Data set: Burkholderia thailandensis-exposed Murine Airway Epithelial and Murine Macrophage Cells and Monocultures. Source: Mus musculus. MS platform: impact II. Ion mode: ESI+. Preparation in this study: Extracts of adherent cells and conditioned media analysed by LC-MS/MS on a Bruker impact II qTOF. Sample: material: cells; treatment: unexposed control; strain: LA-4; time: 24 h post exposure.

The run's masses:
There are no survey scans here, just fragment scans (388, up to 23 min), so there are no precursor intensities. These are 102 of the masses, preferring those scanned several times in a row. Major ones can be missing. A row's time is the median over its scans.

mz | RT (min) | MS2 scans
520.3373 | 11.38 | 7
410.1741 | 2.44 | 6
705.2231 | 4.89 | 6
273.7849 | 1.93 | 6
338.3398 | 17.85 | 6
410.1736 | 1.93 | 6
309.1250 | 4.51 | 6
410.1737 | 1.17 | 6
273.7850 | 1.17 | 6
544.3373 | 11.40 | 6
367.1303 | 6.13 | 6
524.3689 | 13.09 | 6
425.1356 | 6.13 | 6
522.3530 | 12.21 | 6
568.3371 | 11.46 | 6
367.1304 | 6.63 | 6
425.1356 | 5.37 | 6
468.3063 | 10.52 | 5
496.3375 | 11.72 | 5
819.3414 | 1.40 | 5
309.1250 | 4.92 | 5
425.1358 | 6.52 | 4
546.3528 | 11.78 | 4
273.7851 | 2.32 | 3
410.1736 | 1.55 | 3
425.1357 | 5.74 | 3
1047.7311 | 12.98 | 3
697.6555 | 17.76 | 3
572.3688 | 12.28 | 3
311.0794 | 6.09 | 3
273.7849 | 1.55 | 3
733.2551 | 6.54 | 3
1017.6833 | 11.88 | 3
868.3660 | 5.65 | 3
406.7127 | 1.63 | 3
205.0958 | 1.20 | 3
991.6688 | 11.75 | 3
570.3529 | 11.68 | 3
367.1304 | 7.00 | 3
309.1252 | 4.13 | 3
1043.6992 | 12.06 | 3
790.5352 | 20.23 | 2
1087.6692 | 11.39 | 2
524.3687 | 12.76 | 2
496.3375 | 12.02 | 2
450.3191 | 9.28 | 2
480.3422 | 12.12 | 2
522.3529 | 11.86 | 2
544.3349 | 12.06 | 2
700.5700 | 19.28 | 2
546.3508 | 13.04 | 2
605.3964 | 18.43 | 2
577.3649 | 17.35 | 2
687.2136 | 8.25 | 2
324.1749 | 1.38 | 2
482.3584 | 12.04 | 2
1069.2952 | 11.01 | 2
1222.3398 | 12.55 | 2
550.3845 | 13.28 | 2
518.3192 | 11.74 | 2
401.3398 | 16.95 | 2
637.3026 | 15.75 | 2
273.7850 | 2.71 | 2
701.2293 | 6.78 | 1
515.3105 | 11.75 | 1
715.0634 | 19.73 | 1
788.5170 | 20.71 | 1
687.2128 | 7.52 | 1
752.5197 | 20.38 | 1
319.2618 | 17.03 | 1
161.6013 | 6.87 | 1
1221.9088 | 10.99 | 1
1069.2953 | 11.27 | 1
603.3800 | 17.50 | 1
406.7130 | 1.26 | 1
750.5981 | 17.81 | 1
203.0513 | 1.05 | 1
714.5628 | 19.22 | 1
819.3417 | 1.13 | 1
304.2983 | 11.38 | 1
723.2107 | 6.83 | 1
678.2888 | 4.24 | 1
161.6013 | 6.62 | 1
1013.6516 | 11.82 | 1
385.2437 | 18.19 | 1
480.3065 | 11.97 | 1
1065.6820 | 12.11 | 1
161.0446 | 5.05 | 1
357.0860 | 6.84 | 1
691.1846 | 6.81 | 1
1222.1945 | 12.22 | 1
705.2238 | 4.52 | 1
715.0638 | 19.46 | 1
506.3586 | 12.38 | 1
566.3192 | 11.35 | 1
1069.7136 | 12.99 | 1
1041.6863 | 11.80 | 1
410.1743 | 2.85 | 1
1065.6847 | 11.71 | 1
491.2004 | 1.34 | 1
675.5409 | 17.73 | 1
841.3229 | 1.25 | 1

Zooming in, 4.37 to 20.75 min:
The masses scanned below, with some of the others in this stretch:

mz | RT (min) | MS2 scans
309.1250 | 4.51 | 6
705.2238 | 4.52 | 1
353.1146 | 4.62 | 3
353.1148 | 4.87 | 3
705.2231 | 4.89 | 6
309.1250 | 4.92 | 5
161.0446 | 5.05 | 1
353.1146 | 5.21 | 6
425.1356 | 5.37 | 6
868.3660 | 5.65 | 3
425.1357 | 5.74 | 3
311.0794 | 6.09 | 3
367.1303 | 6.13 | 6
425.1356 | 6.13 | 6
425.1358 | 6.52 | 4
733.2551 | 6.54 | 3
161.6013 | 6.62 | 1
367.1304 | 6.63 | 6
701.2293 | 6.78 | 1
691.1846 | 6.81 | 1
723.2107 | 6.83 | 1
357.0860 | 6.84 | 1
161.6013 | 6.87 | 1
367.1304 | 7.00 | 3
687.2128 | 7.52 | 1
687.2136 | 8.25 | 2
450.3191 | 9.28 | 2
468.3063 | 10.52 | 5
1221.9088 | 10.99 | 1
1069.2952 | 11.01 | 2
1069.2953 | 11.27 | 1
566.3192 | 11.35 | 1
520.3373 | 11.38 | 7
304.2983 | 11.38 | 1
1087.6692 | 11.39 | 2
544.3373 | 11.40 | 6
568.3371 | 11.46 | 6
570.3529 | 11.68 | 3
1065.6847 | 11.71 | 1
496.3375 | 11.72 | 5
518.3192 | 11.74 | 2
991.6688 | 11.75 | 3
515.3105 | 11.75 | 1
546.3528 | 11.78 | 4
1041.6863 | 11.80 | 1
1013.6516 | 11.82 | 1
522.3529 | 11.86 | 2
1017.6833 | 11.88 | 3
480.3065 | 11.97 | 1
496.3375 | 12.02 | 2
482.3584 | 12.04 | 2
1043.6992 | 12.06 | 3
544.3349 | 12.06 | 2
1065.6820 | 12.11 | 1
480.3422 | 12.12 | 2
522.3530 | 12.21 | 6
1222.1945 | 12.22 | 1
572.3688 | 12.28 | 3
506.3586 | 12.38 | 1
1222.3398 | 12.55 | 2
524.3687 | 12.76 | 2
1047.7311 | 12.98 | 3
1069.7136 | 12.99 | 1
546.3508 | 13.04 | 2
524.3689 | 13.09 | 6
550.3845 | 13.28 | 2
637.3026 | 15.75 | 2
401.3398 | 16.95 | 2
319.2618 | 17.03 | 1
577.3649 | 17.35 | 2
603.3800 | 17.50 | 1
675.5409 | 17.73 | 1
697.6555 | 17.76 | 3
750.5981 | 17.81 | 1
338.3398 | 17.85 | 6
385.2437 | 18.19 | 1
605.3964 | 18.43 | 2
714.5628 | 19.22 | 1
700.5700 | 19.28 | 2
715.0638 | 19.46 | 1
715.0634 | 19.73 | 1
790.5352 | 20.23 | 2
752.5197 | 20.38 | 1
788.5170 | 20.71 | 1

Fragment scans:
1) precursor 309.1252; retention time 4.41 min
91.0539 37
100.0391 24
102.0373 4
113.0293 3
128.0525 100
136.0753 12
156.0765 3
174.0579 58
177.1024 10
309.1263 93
Likely benzylpenilloic acid, CC1(C)SC(CNC(=O)Cc2ccccc2)NC1C(=O)O (C15H20N2O3S, [M+H]+). (p = 0.78). Likely class: Carboxylic acids and derivatives.
Peak formulas, by exact mass: 309.1263 C15H21N2O3S+ precursor; 177.1024 C10H13N2O+ loss of C5H8O2S; 174.0579 C7H12NO2S+ from *CC1NC(C(=O)O)C(C)(C)S1; 136.0753 C8H10NO+ from *NC(=O)Cc1ccccc1; 128.0525 C6H10NS+ loss of C9H11NO3; 100.0391 C4H6NO2+; 91.0539 C7H7+ benzyl/tropylium
Candidates for C15H20N2O3S [M+H]+, with the chance of each: 0.78 benzylpenilloic acid, CC1(C)SC(CNC(=O)Cc2ccccc2)NC1C(=O)O; 0.22 other

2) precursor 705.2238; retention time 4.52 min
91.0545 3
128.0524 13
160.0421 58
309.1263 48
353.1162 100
Ion formula probably C32H41N4O10S2+. A better scan would help confirm this. (p = 0.78).
Peak formulas, by exact mass: 160.0421 C6H10NO2S+; 128.0524 C6H10NS+

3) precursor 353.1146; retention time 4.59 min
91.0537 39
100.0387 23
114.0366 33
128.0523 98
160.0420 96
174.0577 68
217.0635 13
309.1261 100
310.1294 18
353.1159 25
Likely Benzylpenicilloic acid, CC1(C)SC(C(NC(=O)Cc2ccccc2)C(=O)O)NC1C(=O)O (C16H20N2O5S, [M+H]+). (p = 0.70).
Peak formulas, by exact mass: 353.1159 C16H21N2O5S+ precursor; 309.1261 C15H21N2O3S+ loss of CO2; 217.0635 C8H13N2O3S+ loss of C8H8O2; 174.0577 C7H12NO2S+ loss of C9H9NO3; 160.0420 C6H10NO2S+ from *C1NC(C(=O)O)C(C)(C)S1; 128.0523 C6H10NS+; 114.0366 C5H8NS+; 100.0387 C4H6NO2+; 91.0537 C7H7+ benzyl/tropylium
Candidates for C16H20N2O5S [M+H]+, with the chance of each: 0.70 Benzylpenicilloic acid, CC1(C)SC(C(NC(=O)Cc2ccccc2)C(=O)O)NC1C(=O)O; 0.07 CC1(C)C(C(=O)O)N2C(=O)C(NC(=O)Cc3ccccc3)C2[SH]1O; 0.23 other

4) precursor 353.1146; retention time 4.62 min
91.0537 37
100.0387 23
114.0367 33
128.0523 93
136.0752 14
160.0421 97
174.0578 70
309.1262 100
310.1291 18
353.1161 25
Likely Benzylpenicilloic acid, CC1(C)SC(C(NC(=O)Cc2ccccc2)C(=O)O)NC1C(=O)O (C16H20N2O5S, [M+H]+). (p = 0.70).
Peak formulas, by exact mass: 353.1161 C16H21N2O5S+ precursor; 309.1262 C15H21N2O3S+ loss of CO2; 174.0578 C7H12NO2S+ loss of C9H9NO3; 160.0421 C6H10NO2S+ from *C1NC(C(=O)O)C(C)(C)S1; 136.0752 C8H10NO+ from *NC(=O)Cc1ccccc1; 128.0523 C6H10NS+; 114.0367 C5H8NS+; 100.0387 C4H6NO2+; 91.0537 C7H7+ benzyl/tropylium
Candidates for C16H20N2O5S [M+H]+, with the chance of each: 0.70 Benzylpenicilloic acid, CC1(C)SC(C(NC(=O)Cc2ccccc2)C(=O)O)NC1C(=O)O; 0.07 CC1(C)C(C(=O)O)N2C(=O)C(NC(=O)Cc3ccccc3)C2[SH]1O; 0.23 other

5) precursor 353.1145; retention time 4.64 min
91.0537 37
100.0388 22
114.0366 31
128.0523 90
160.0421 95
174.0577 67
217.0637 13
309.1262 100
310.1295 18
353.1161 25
Likely Benzylpenicilloic acid, CC1(C)SC(C(NC(=O)Cc2ccccc2)C(=O)O)NC1C(=O)O (C16H20N2O5S, [M+H]+). (p = 0.70). Likely class: Carboxylic acids and derivatives.
Peak formulas, by exact mass: 353.1161 C16H21N2O5S+ precursor; 309.1262 C15H21N2O3S+ loss of CO2; 217.0637 C8H13N2O3S+ loss of C8H8O2; 174.0577 C7H12NO2S+ loss of C9H9NO3; 160.0421 C6H10NO2S+ from *C1NC(C(=O)O)C(C)(C)S1; 128.0523 C6H10NS+; 114.0366 C5H8NS+; 100.0388 C4H6NO2+; 91.0537 C7H7+ benzyl/tropylium
Candidates for C16H20N2O5S [M+H]+, with the chance of each: 0.70 Benzylpenicilloic acid, CC1(C)SC(C(NC(=O)Cc2ccccc2)C(=O)O)NC1C(=O)O; 0.07 CC1(C)C(C(=O)O)N2C(=O)C(NC(=O)Cc3ccccc3)C2[SH]1O; 0.23 other

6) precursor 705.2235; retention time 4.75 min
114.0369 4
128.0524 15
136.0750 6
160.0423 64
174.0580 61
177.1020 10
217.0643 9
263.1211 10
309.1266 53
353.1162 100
Ion formula probably C32H41N4O10S2+. (p = 0.81). Likely class: Carboxylic acids and derivatives.
Peak formulas, by exact mass: 309.1266 C23H17O+; 263.1211 C14H19N2OS+; 177.1020 C10H13N2O+; 174.0580 C7H12NO2S+; 160.0423 C6H10NO2S+; 136.0750 C8H10NO+; 128.0524 C6H10NS+

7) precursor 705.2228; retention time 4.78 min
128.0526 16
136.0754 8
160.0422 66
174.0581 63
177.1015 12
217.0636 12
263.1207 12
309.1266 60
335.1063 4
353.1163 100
Ion formula probably C32H41N4O10S2+. (p = 0.81).
Peak formulas, by exact mass: 353.1163 C24H17O3+; 309.1266 C23H17O+; 263.1207 C14H19N2OS+; 177.1015 C10H13N2O+; 174.0581 C7H12NO2S+; 160.0422 C6H10NO2S+; 136.0754 C8H10NO+; 128.0526 C6H10NS+

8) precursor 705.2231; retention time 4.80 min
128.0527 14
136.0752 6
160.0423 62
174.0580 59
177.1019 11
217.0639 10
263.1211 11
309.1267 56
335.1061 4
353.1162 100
Ion formula probably C32H41N4O10S2+. (p = 0.81). Likely class: Carboxylic acids and derivatives.
Peak formulas, by exact mass: 309.1267 C23H17O+; 263.1211 C14H19N2OS+; 177.1019 C10H13N2O+; 174.0580 C7H12NO2S+; 160.0423 C6H10NO2S+; 136.0752 C8H10NO+; 128.0527 C6H10NS+

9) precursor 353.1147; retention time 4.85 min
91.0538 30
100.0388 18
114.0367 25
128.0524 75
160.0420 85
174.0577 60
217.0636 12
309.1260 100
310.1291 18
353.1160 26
Likely Benzylpenicilloic acid, CC1(C)SC(C(NC(=O)Cc2ccccc2)C(=O)O)NC1C(=O)O (C16H20N2O5S, [M+H]+). (p = 0.70). Likely class: Carboxylic acids and derivatives.
Peak formulas, by exact mass: 353.1160 C16H21N2O5S+ precursor; 309.1260 C15H21N2O3S+ loss of CO2; 217.0636 C8H13N2O3S+ loss of C8H8O2; 174.0577 C7H12NO2S+ loss of C9H9NO3; 160.0420 C6H10NO2S+ from *C1NC(C(=O)O)C(C)(C)S1; 128.0524 C6H10NS+; 114.0367 C5H8NS+; 100.0388 C4H6NO2+; 91.0538 C7H7+ benzyl/tropylium
Candidates for C16H20N2O5S [M+H]+, with the chance of each: 0.70 Benzylpenicilloic acid, CC1(C)SC(C(NC(=O)Cc2ccccc2)C(=O)O)NC1C(=O)O; 0.07 CC1(C)C(C(=O)O)N2C(=O)C(NC(=O)Cc3ccccc3)C2[SH]1O; 0.23 other

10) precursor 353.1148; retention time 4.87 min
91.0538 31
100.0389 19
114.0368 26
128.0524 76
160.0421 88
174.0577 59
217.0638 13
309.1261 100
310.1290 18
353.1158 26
Likely Benzylpenicilloic acid, CC1(C)SC(C(NC(=O)Cc2ccccc2)C(=O)O)NC1C(=O)O (C16H20N2O5S, [M+H]+). (p = 0.70). Likely class: Carboxylic acids and derivatives.
Peak formulas, by exact mass: 353.1158 C16H21N2O5S+ precursor; 309.1261 C15H21N2O3S+ loss of CO2; 217.0638 C8H13N2O3S+ loss of C8H8O2; 174.0577 C7H12NO2S+ loss of C9H9NO3; 160.0421 C6H10NO2S+ from *C1NC(C(=O)O)C(C)(C)S1; 128.0524 C6H10NS+; 114.0368 C5H8NS+; 100.0389 C4H6NO2+; 91.0538 C7H7+ benzyl/tropylium
Candidates for C16H20N2O5S [M+H]+, with the chance of each: 0.70 Benzylpenicilloic acid, CC1(C)SC(C(NC(=O)Cc2ccccc2)C(=O)O)NC1C(=O)O; 0.07 CC1(C)C(C(=O)O)N2C(=O)C(NC(=O)Cc3ccccc3)C2[SH]1O; 0.23 other

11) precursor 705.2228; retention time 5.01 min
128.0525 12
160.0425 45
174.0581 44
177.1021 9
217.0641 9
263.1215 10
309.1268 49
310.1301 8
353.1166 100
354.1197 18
Ion formula probably C32H41N4O10S2+. (p = 0.81).
Peak formulas, by exact mass: 353.1166 C24H17O3+; 309.1268 C23H17O+; 177.1021 C10H13N2O+; 174.0581 C7H12NO2S+; 160.0425 C6H10NO2S+; 128.0525 C6H10NS+

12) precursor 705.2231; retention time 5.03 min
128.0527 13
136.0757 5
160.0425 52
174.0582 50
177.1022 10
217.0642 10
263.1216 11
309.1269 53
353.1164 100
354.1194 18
Ion formula probably C32H41N4O10S2+. (p = 0.81).
Peak formulas, by exact mass: 353.1164 C24H17O3+; 309.1269 C23H17O+; 177.1022 C10H13N2O+; 174.0582 C7H12NO2S+; 160.0425 C6H10NO2S+; 136.0757 C8H10NO+; 128.0527 C6H10NS+

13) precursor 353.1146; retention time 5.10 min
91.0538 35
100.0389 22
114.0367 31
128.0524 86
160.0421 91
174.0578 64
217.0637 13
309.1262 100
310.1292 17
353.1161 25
Likely Benzylpenicilloic acid, CC1(C)SC(C(NC(=O)Cc2ccccc2)C(=O)O)NC1C(=O)O (C16H20N2O5S, [M+H]+). (p = 0.70).
Peak formulas, by exact mass: 353.1161 C16H21N2O5S+ precursor; 309.1262 C15H21N2O3S+ loss of CO2; 217.0637 C8H13N2O3S+ loss of C8H8O2; 174.0578 C7H12NO2S+ loss of C9H9NO3; 160.0421 C6H10NO2S+ from *C1NC(C(=O)O)C(C)(C)S1; 128.0524 C6H10NS+; 114.0367 C5H8NS+; 100.0389 C4H6NO2+; 91.0538 C7H7+ benzyl/tropylium
Candidates for C16H20N2O5S [M+H]+, with the chance of each: 0.70 Benzylpenicilloic acid, CC1(C)SC(C(NC(=O)Cc2ccccc2)C(=O)O)NC1C(=O)O; 0.07 CC1(C)C(C(=O)O)N2C(=O)C(NC(=O)Cc3ccccc3)C2[SH]1O; 0.23 other

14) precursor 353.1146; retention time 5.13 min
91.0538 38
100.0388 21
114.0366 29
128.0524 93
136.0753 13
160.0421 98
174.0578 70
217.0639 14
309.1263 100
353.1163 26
Likely Benzylpenicilloic acid, CC1(C)SC(C(NC(=O)Cc2ccccc2)C(=O)O)NC1C(=O)O (C16H20N2O5S, [M+H]+). (p = 0.70).
Peak formulas, by exact mass: 353.1163 C16H21N2O5S+ precursor; 309.1263 C15H21N2O3S+ loss of CO2; 217.0639 C8H13N2O3S+ loss of C8H8O2; 174.0578 C7H12NO2S+ loss of C9H9NO3; 160.0421 C6H10NO2S+ from *C1NC(C(=O)O)C(C)(C)S1; 136.0753 C8H10NO+ from *NC(=O)Cc1ccccc1; 128.0524 C6H10NS+; 114.0366 C5H8NS+; 100.0388 C4H6NO2+; 91.0538 C7H7+ benzyl/tropylium
Candidates for C16H20N2O5S [M+H]+, with the chance of each: 0.70 Benzylpenicilloic acid, CC1(C)SC(C(NC(=O)Cc2ccccc2)C(=O)O)NC1C(=O)O; 0.07 CC1(C)C(C(=O)O)N2C(=O)C(NC(=O)Cc3ccccc3)C2[SH]1O; 0.23 other

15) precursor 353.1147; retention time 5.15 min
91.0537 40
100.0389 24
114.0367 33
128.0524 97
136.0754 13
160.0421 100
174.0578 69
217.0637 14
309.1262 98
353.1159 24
Likely Benzylpenicilloic acid, CC1(C)SC(C(NC(=O)Cc2ccccc2)C(=O)O)NC1C(=O)O (C16H20N2O5S, [M+H]+). (p = 0.70).
Peak formulas, by exact mass: 353.1159 C16H21N2O5S+ precursor; 309.1262 C15H21N2O3S+ loss of CO2; 217.0637 C8H13N2O3S+ loss of C8H8O2; 174.0578 C7H12NO2S+ loss of C9H9NO3; 160.0421 C6H10NO2S+ from *C1NC(C(=O)O)C(C)(C)S1; 136.0754 C8H10NO+ from *NC(=O)Cc1ccccc1; 128.0524 C6H10NS+; 114.0367 C5H8NS+; 100.0389 C4H6NO2+; 91.0537 C7H7+ benzyl/tropylium
Candidates for C16H20N2O5S [M+H]+, with the chance of each: 0.70 Benzylpenicilloic acid, CC1(C)SC(C(NC(=O)Cc2ccccc2)C(=O)O)NC1C(=O)O; 0.07 CC1(C)C(C(=O)O)N2C(=O)C(NC(=O)Cc3ccccc3)C2[SH]1O; 0.23 other

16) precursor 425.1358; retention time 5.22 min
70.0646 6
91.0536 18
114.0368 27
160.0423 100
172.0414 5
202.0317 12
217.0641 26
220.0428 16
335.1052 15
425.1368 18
Tentatively Furbucillin, CC(C)CC(OC(=O)c1ccco1)C(=O)NC1C(=O)N2C1SC(C)(C)C2C(=O)O or a related isomer (C19H24N2O7S, [M+H]+). A better scan would help confirm this. (p = 0.64).
Peak formulas, by exact mass: 425.1368 C19H25N2O7S+ precursor; 335.1052 C16H19N2O4S+ loss of C3H6O3; 220.0428 C11H10NO2S+; 202.0317 C11H8NOS+; 172.0414 C7H10NO2S+; 160.0423 C6H10NO2S+; 114.0368 C5H8NS+; 91.0536 C7H7+; 70.0646 C4H8N+

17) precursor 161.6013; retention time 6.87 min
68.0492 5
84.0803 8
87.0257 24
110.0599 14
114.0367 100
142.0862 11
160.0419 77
Not annotated.

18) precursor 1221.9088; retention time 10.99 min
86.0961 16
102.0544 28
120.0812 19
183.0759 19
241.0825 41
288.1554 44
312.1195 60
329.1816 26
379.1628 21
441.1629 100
Small ions: 102.0544 C4H8NO2+, 86.0961 C5H12N+. Often a marker: 86.0961 (leucine or isoleucine immonium); isomers are possible.

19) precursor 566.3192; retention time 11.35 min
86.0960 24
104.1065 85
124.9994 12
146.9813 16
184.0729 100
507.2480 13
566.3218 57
Ion formula C28H50NNaO7P+; adduct and structure open. (p = 0.98).
Peak formulas, by exact mass: 566.3218 C28H50NNaO7P+ precursor; 146.9813 C2H5NaO4P+; 104.1065 C5H14NO+; 86.0960 C5H12N+

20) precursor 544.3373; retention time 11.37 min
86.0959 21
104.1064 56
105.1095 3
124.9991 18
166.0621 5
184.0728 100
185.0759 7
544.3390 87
[M+H]+ of LPC 20:4, C28H50NO7P (rule-based lipid annotation). The chain is known only by its carbons and double bonds.
Peak formulas, by exact mass: 544.3390 C28H51NO7P+ precursor; 166.0621 C5H13NO3P+; 124.9991 C2H6O4P+; 104.1064 C5H14NO+; 86.0959 C5H12N+

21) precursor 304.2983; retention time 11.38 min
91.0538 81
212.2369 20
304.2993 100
[M]+ of C21H38N: Benzododecinium, CCCCCCCCCCCC[N+](C)(C)Cc1ccccc1, or an isomer much like it. (p = 0.97).
Peak formulas, by exact mass: 304.2993 C21H38N+ precursor; 212.2369 C14H30N+ loss of C7H8; 91.0538 C7H7+

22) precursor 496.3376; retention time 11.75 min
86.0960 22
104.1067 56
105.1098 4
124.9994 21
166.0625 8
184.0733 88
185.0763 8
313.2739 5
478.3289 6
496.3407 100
LPC 16:0, C24H50NO7P, [M+H]+; lysophosphatidylcholine by its class-specific fragments. Branching and the place of the chain on the backbone are not determined.
Peak formulas, by exact mass: 496.3407 C24H51NO7P+ precursor; 166.0625 C5H13NO3P+; 124.9994 C2H6O4P+; 104.1067 C5H14NO+; 86.0960 C5H12N+

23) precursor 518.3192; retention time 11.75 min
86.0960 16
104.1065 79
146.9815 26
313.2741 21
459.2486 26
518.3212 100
Appears at about the same time as scan 22, and together they fit one molecule, C24H50NO7P, as [M+H]+ there and [M+Na]+ here. C24H50NO7P, seen as [M+Na]+: LPC 16:0. Branching and the place of the chain on the backbone are not determined.
Peak formulas, by exact mass: 518.3212 C24H50NNaO7P+ precursor; 146.9815 C2H5NaO4P+; 104.1065 C5H14NO+; 86.0960 C5H12N+

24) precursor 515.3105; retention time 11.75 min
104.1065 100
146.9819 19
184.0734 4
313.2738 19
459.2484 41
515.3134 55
Mass differences fit C4H8 to 459.2484. Small ions: 104.1065 C5H14NO+. Often a marker: 104.1065 (choline); isomers are possible.

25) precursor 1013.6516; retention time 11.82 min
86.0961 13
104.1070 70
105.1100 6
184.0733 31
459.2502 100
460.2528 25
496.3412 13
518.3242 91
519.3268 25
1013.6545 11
Ion formula C48H100N2NaO14P2+; adduct and structure open. (p = 0.99).
Peak formulas, by exact mass: 1013.6545 C48H100N2NaO14P2+ precursor; 518.3242 C33H44NO4+; 104.1070 C5H14NO+; 86.0961 C5H12N+

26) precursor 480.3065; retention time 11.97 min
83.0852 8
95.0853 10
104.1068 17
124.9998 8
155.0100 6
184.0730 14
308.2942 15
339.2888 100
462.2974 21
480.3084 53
Ion formula C23H47NO7P+; adduct and structure open. (p = 1.00).
Peak formulas, by exact mass: 480.3084 C23H47NO7P+ precursor; 462.2974 C23H45NO6P+ loss of H2O; 339.2888 C21H39O3+ loss of C2H8NO4P; 308.2942 C20H38NO+ loss of C3H9O6P; 155.0100 C3H8O5P+; 124.9998 C2H6O4P+; 104.1068 C5H14NO+; 95.0853 C7H11+; 83.0852 C6H11+

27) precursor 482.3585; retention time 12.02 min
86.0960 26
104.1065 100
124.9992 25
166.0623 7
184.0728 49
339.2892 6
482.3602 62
C24H52NO6P, seen as [M+H]+: LPC O-16:0.
Peak formulas, by exact mass: 482.3602 C24H53NO6P+ precursor; 166.0623 C5H13NO3P+; 124.9992 C2H6O4P+; 104.1065 C5H14NO+; 86.0960 C5H12N+

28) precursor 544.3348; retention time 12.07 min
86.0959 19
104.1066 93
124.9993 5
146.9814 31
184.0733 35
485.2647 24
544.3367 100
Ion C26H52NNaO7P+, likely [M+Na]+ of C26H52NO7P; structure open. (p = 0.98).
Peak formulas, by exact mass: 544.3367 C26H52NNaO7P+ precursor; 146.9814 C2H5NaO4P+; 104.1066 C5H14NO+; 86.0959 C5H12N+

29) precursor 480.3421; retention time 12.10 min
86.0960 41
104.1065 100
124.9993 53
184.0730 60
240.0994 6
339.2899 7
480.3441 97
Ion formula C24H51NO6P+; adduct and structure open. (p = 1.00).
Peak formulas, by exact mass: 480.3441 C24H51NO6P+ precursor; 240.0994 C8H19NO5P+; 124.9993 C2H6O4P+; 104.1065 C5H14NO+; 86.0960 C5H12N+

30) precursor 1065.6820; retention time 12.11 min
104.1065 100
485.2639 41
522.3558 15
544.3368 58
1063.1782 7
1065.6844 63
Elutes with scan 28, and the two masses fit one molecule, C26H52NO7P, as [M+Na]+ there and [2M+Na]+ here. Lipid LPC 18:1 (C26H52NO7P, [2M+Na]+); chains and positions are not fixed. This ion alone may not settle the call. (p = 0.91).
Peak formulas, by exact mass: 1065.6844 C52H104N2NaO14P2+ precursor; 104.1065 C5H14NO+

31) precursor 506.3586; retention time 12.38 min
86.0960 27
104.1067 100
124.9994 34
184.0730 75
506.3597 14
Lipid LPC O-18:2 (C26H52NO6P, [M+H]+); chains and positions are not fixed. (p = 0.93).
Peak formulas, by exact mass: 506.3597 C26H53NO6P+ precursor; 124.9994 C2H6O4P+; 104.1067 C5H14NO+; 86.0960 C5H12N+

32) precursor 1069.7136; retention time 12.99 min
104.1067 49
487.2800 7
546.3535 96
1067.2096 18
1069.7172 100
Ion formula C52H108N2NaO14P2+; adduct and structure open.

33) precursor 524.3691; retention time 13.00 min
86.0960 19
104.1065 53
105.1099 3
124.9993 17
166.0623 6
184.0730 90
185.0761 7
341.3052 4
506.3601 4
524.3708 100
lysophosphatidylcholine; LPC 18:0; C26H54NO7P; [M+H]+. Branching and the place of the chain on the backbone are not determined.
Peak formulas, by exact mass: 524.3708 C26H55NO7P+ precursor; 506.3601 C26H53NO6P+ loss of H2O; 166.0623 C5H13NO3P+; 124.9993 C2H6O4P+; 104.1065 C5H14NO+; 86.0960 C5H12N+

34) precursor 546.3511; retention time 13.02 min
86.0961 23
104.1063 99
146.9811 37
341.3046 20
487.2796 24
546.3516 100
Appears at about the same time as scan 33, and the two masses fit one molecule, C26H54NO7P, as [M+H]+ there and [M+Na]+ here. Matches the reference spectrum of LPC 18:0: C26H54NO7P, ion [M+Na]+. The spectrum gives chain length, not branching or attachment site.
Peak formulas, by exact mass: 546.3516 C26H54NNaO7P+ precursor; 341.3046 C21H41O3+; 146.9811 C2H5NaO4P+; 104.1063 C5H14NO+; 86.0961 C5H12N+

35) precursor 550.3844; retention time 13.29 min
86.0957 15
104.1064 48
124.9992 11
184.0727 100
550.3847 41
Ion formula C28H57NO7P+; adduct and structure open. (p = 1.00).
Peak formulas, by exact mass: 550.3847 C28H57NO7P+ precursor; 124.9992 C2H6O4P+; 104.1064 C5H14NO+; 86.0957 C5H12N+

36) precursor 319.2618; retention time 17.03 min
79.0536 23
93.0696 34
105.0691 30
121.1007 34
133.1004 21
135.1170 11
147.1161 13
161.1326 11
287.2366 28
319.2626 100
Ion formula C21H35O2+; adduct and structure open. (p = 1.00).
Peak formulas, by exact mass: 319.2626 C21H35O2+ precursor; 287.2366 C20H31O+ loss of CH4O; 161.1326 C12H17+ loss of C9H18O2; 147.1161 C11H15+ loss of C10H20O2; 135.1170 C10H15+ loss of C11H20O2; 133.1004 C10H13+ loss of C11H22O2; 121.1007 C9H13+ loss of C12H22O2; 105.0691 C8H9+; 93.0696 C7H9+; 79.0536 C6H7+

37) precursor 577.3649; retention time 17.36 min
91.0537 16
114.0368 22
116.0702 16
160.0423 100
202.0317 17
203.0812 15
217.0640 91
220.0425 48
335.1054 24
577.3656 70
Ion C32H53N2O5S+, likely [M+H]+ of C32H52N2O5S; structure open. (p = 0.93).
Peak formulas, by exact mass: 577.3656 C32H53N2O5S+ precursor; 335.1054 C16H19N2O4S+; 220.0425 C11H10NO2S+; 203.0812 C11H11N2O2+; 202.0317 C11H8NOS+; 160.0423 C6H10NO2S+; 116.0702 C5H10NO2+; 114.0368 C5H8NS+; 91.0537 C7H7+
Candidates for C32H52N2O5S [M+H]+, with the chance of each: 0.22 CCCCCCCCCCCCCCCCOC(=O)C(NC(=O)Cc1ccccc1)C1NC(C(=O)O)C(C)(C)S1 (in silico); 0.78 other

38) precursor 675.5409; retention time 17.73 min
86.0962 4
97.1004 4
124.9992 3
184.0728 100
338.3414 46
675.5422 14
Fragments are those of a sphingomyelin. Mass fits SM 32:1;O2, C37H75N2O6P, as [M+H]+.
Peak formulas, by exact mass: 675.5422 C37H76N2O6P+ precursor; 338.3414 C22H44NO+; 86.0962 C5H12N+

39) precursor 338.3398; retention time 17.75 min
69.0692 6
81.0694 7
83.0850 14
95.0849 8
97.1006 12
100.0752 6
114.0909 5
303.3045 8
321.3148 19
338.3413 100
Ion formula C22H44NO+; adduct and structure open. (p = 1.00). Likely class: Fatty Acyls.
Peak formulas, by exact mass: 338.3413 C22H44NO+ precursor; 321.3148 C22H41O+ loss of NH3; 114.0909 C6H12NO+; 100.0752 C5H10NO+; 97.1006 C7H13+; 95.0849 C7H11+; 83.0850 C6H11+; 81.0694 C6H9+; 69.0692 C5H9+

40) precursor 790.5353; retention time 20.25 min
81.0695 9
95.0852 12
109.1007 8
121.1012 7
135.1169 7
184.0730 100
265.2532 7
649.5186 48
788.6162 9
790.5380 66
Ion formula C45H77NO8P+; adduct and structure open. (p = 0.99). Likely class: Glycerophospholipids.
Peak formulas, by exact mass: 790.5380 C45H77NO8P+ precursor; 649.5186 C39H72NO4P+•; 135.1169 C10H15+; 121.1012 C9H13+; 109.1007 C8H13+; 95.0852 C7H11+; 81.0695 C6H9+

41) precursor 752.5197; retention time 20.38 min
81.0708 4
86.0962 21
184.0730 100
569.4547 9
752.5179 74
Tentatively the lipid PC 34:5 (C42H74NO8P, [M+H]+). (p = 0.61).
Peak formulas, by exact mass: 752.5179 C42H75NO8P+ precursor; 569.4547 C37H61O4+ loss of C5H14NO4P; 86.0962 C5H12N+

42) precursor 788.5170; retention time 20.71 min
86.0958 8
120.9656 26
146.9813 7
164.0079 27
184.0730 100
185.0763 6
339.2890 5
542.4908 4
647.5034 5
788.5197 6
Ion formula probably C45H75NO8P+. A better scan would help confirm this. (p = 0.78).
Peak formulas, by exact mass: 788.5197 C45H75NO8P+ precursor; 339.2890 C21H39O3+; 86.0958 C5H12N+

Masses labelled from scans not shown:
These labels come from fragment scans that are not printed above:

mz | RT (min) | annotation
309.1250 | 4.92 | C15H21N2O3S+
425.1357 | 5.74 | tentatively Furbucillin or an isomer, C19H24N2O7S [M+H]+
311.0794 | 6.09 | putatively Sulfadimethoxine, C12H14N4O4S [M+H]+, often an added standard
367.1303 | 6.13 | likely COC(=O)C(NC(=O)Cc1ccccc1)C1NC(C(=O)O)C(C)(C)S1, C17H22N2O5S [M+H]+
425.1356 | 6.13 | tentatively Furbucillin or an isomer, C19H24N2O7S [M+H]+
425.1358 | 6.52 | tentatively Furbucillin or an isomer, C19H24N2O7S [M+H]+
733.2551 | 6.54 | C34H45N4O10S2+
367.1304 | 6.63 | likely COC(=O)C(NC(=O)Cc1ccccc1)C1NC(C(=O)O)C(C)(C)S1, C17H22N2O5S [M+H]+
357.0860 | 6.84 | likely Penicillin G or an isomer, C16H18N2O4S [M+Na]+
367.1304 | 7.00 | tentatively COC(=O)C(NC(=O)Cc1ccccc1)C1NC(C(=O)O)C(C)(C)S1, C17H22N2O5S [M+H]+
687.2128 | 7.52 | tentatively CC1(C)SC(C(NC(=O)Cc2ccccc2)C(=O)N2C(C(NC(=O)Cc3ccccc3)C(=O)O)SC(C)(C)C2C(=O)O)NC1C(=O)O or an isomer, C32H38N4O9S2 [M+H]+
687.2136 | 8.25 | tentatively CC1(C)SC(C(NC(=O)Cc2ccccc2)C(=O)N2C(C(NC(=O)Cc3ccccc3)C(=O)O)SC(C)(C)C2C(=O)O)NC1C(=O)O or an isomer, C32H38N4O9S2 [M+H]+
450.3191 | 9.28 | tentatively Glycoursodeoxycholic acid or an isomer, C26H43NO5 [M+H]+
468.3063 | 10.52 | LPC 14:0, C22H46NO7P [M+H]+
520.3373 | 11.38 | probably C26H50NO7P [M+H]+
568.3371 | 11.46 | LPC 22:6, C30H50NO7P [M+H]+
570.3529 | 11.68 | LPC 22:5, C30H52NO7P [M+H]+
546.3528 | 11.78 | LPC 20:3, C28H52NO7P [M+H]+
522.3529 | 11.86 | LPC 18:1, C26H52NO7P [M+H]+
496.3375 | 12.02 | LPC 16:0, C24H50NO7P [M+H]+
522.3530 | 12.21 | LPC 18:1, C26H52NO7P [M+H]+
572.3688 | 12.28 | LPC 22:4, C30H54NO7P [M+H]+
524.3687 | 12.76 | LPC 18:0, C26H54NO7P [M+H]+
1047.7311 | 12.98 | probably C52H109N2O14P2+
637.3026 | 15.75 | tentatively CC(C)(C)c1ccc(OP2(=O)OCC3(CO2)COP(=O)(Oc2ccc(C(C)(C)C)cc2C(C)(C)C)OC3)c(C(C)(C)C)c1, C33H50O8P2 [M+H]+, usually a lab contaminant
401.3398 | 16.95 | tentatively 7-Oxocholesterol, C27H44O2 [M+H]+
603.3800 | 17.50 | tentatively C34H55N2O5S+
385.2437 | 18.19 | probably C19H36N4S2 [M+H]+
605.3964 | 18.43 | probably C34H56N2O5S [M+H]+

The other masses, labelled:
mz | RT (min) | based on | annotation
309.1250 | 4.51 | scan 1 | likely benzylpenilloic acid, C15H20N2O3S [M+H]+
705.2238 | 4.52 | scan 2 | tentatively C32H41N4O10S2+
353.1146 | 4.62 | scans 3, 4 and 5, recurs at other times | likely Benzylpenicilloic acid, C16H20N2O5S [M+H]+ (perhaps background, or a peak's tail)
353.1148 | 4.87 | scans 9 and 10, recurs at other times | likely Benzylpenicilloic acid, C16H20N2O5S [M+H]+ (perhaps background, or a peak's tail)
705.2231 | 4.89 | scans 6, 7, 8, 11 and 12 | tentatively C32H41N4O10S2+
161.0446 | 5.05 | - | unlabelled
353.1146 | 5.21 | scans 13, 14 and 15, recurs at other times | likely Benzylpenicilloic acid, C16H20N2O5S [M+H]+ (perhaps background, or a peak's tail)
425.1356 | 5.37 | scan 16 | tentatively Furbucillin or an isomer, C19H24N2O7S [M+H]+
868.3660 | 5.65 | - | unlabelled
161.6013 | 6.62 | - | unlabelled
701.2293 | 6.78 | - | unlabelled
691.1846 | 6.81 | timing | probably [2M+Na]+ of the molecule that gives 357.0860 (likely Penicillin G or an isomer)
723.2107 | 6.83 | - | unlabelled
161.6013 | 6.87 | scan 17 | unlabelled
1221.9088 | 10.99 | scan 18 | unlabelled
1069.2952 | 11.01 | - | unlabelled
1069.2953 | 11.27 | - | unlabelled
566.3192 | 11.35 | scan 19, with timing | probably [M+Na]+ of the molecule that gives 544.3373 (LPC 20:4)
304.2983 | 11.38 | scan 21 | Benzododecinium or an isomer, C21H38N [M]+, usually a lab contaminant
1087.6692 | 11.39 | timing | probably [2M+H]+ of the molecule that gives 544.3373 (LPC 20:4)
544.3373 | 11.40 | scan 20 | LPC 20:4, C28H50NO7P [M+H]+
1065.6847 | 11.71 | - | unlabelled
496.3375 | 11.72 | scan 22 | LPC 16:0, C24H50NO7P [M+H]+
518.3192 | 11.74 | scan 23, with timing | probably [M+Na]+ of the molecule that gives 496.3375 (LPC 16:0)
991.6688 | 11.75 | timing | probably [2M+H]+ of the molecule that gives 496.3375 (LPC 16:0)
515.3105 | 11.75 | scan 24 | unlabelled
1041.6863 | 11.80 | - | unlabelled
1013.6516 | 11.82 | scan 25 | C48H100N2NaO14P2+
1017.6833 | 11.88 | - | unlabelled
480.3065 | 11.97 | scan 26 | C23H47NO7P+
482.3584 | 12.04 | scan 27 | putatively LPC O-16:0, C24H52NO6P [M+H]+
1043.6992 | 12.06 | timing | probably [2M+H]+ of the molecule that gives 1065.6820 (likely LPC 18:1)
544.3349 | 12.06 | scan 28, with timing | probably [M+Na]+ of the molecule that gives 1065.6820 (likely LPC 18:1)
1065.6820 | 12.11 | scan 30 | likely LPC 18:1, C26H52NO7P [2M+Na]+
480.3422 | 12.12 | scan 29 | C24H51NO6P+
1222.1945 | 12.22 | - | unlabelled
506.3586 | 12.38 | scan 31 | LPC O-18:2, C26H52NO6P [M+H]+
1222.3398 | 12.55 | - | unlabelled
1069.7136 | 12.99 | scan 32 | probably C52H108N2NaO14P2+
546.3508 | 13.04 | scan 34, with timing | probably [M+Na]+ of the molecule that gives 524.3689 (LPC 18:0)
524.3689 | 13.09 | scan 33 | LPC 18:0, C26H54NO7P [M+H]+
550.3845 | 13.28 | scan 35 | C28H57NO7P+
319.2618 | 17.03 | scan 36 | C21H35O2+
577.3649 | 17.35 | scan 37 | probably C32H52N2O5S [M+H]+
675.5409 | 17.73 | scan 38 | SM 32:1;O2, C37H75N2O6P [M+H]+
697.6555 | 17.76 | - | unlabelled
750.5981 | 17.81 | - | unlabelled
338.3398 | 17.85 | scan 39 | C22H44NO+
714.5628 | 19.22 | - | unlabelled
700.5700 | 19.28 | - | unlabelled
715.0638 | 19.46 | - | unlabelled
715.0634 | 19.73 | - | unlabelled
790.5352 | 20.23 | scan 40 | C45H77NO8P+
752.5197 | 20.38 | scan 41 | tentatively PC 34:5, C42H74NO8P [M+H]+
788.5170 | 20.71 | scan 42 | tentatively C45H75NO8P+

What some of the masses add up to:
- At 6.84 min, 2 masses probably come from one molecule, likely Penicillin G or an isomer (C16H18N2O4S): 357.0860 [M+Na]+ and 691.1846 [2M+Na]+.
- At 11.40 min, 3 masses probably come from one molecule, LPC 20:4 (C28H50NO7P): 544.3373 [M+H]+, 566.3192 [M+Na]+ and 1087.6692 [2M+H]+.
- At 11.72 min, 3 masses probably come from one molecule, LPC 16:0 (C24H50NO7P): 496.3375 [M+H]+, 518.3192 [M+Na]+ and 991.6688 [2M+H]+.
- At 12.11 min, 3 masses probably come from one molecule, likely LPC 18:1 (C26H52NO7P): 1065.6820 [2M+Na]+, 544.3349 [M+Na]+ and 1043.6992 [2M+H]+.
- At 13.09 min, 2 masses probably come from one molecule, LPC 18:0 (C26H54NO7P): 524.3689 [M+H]+ and 546.3508 [M+Na]+.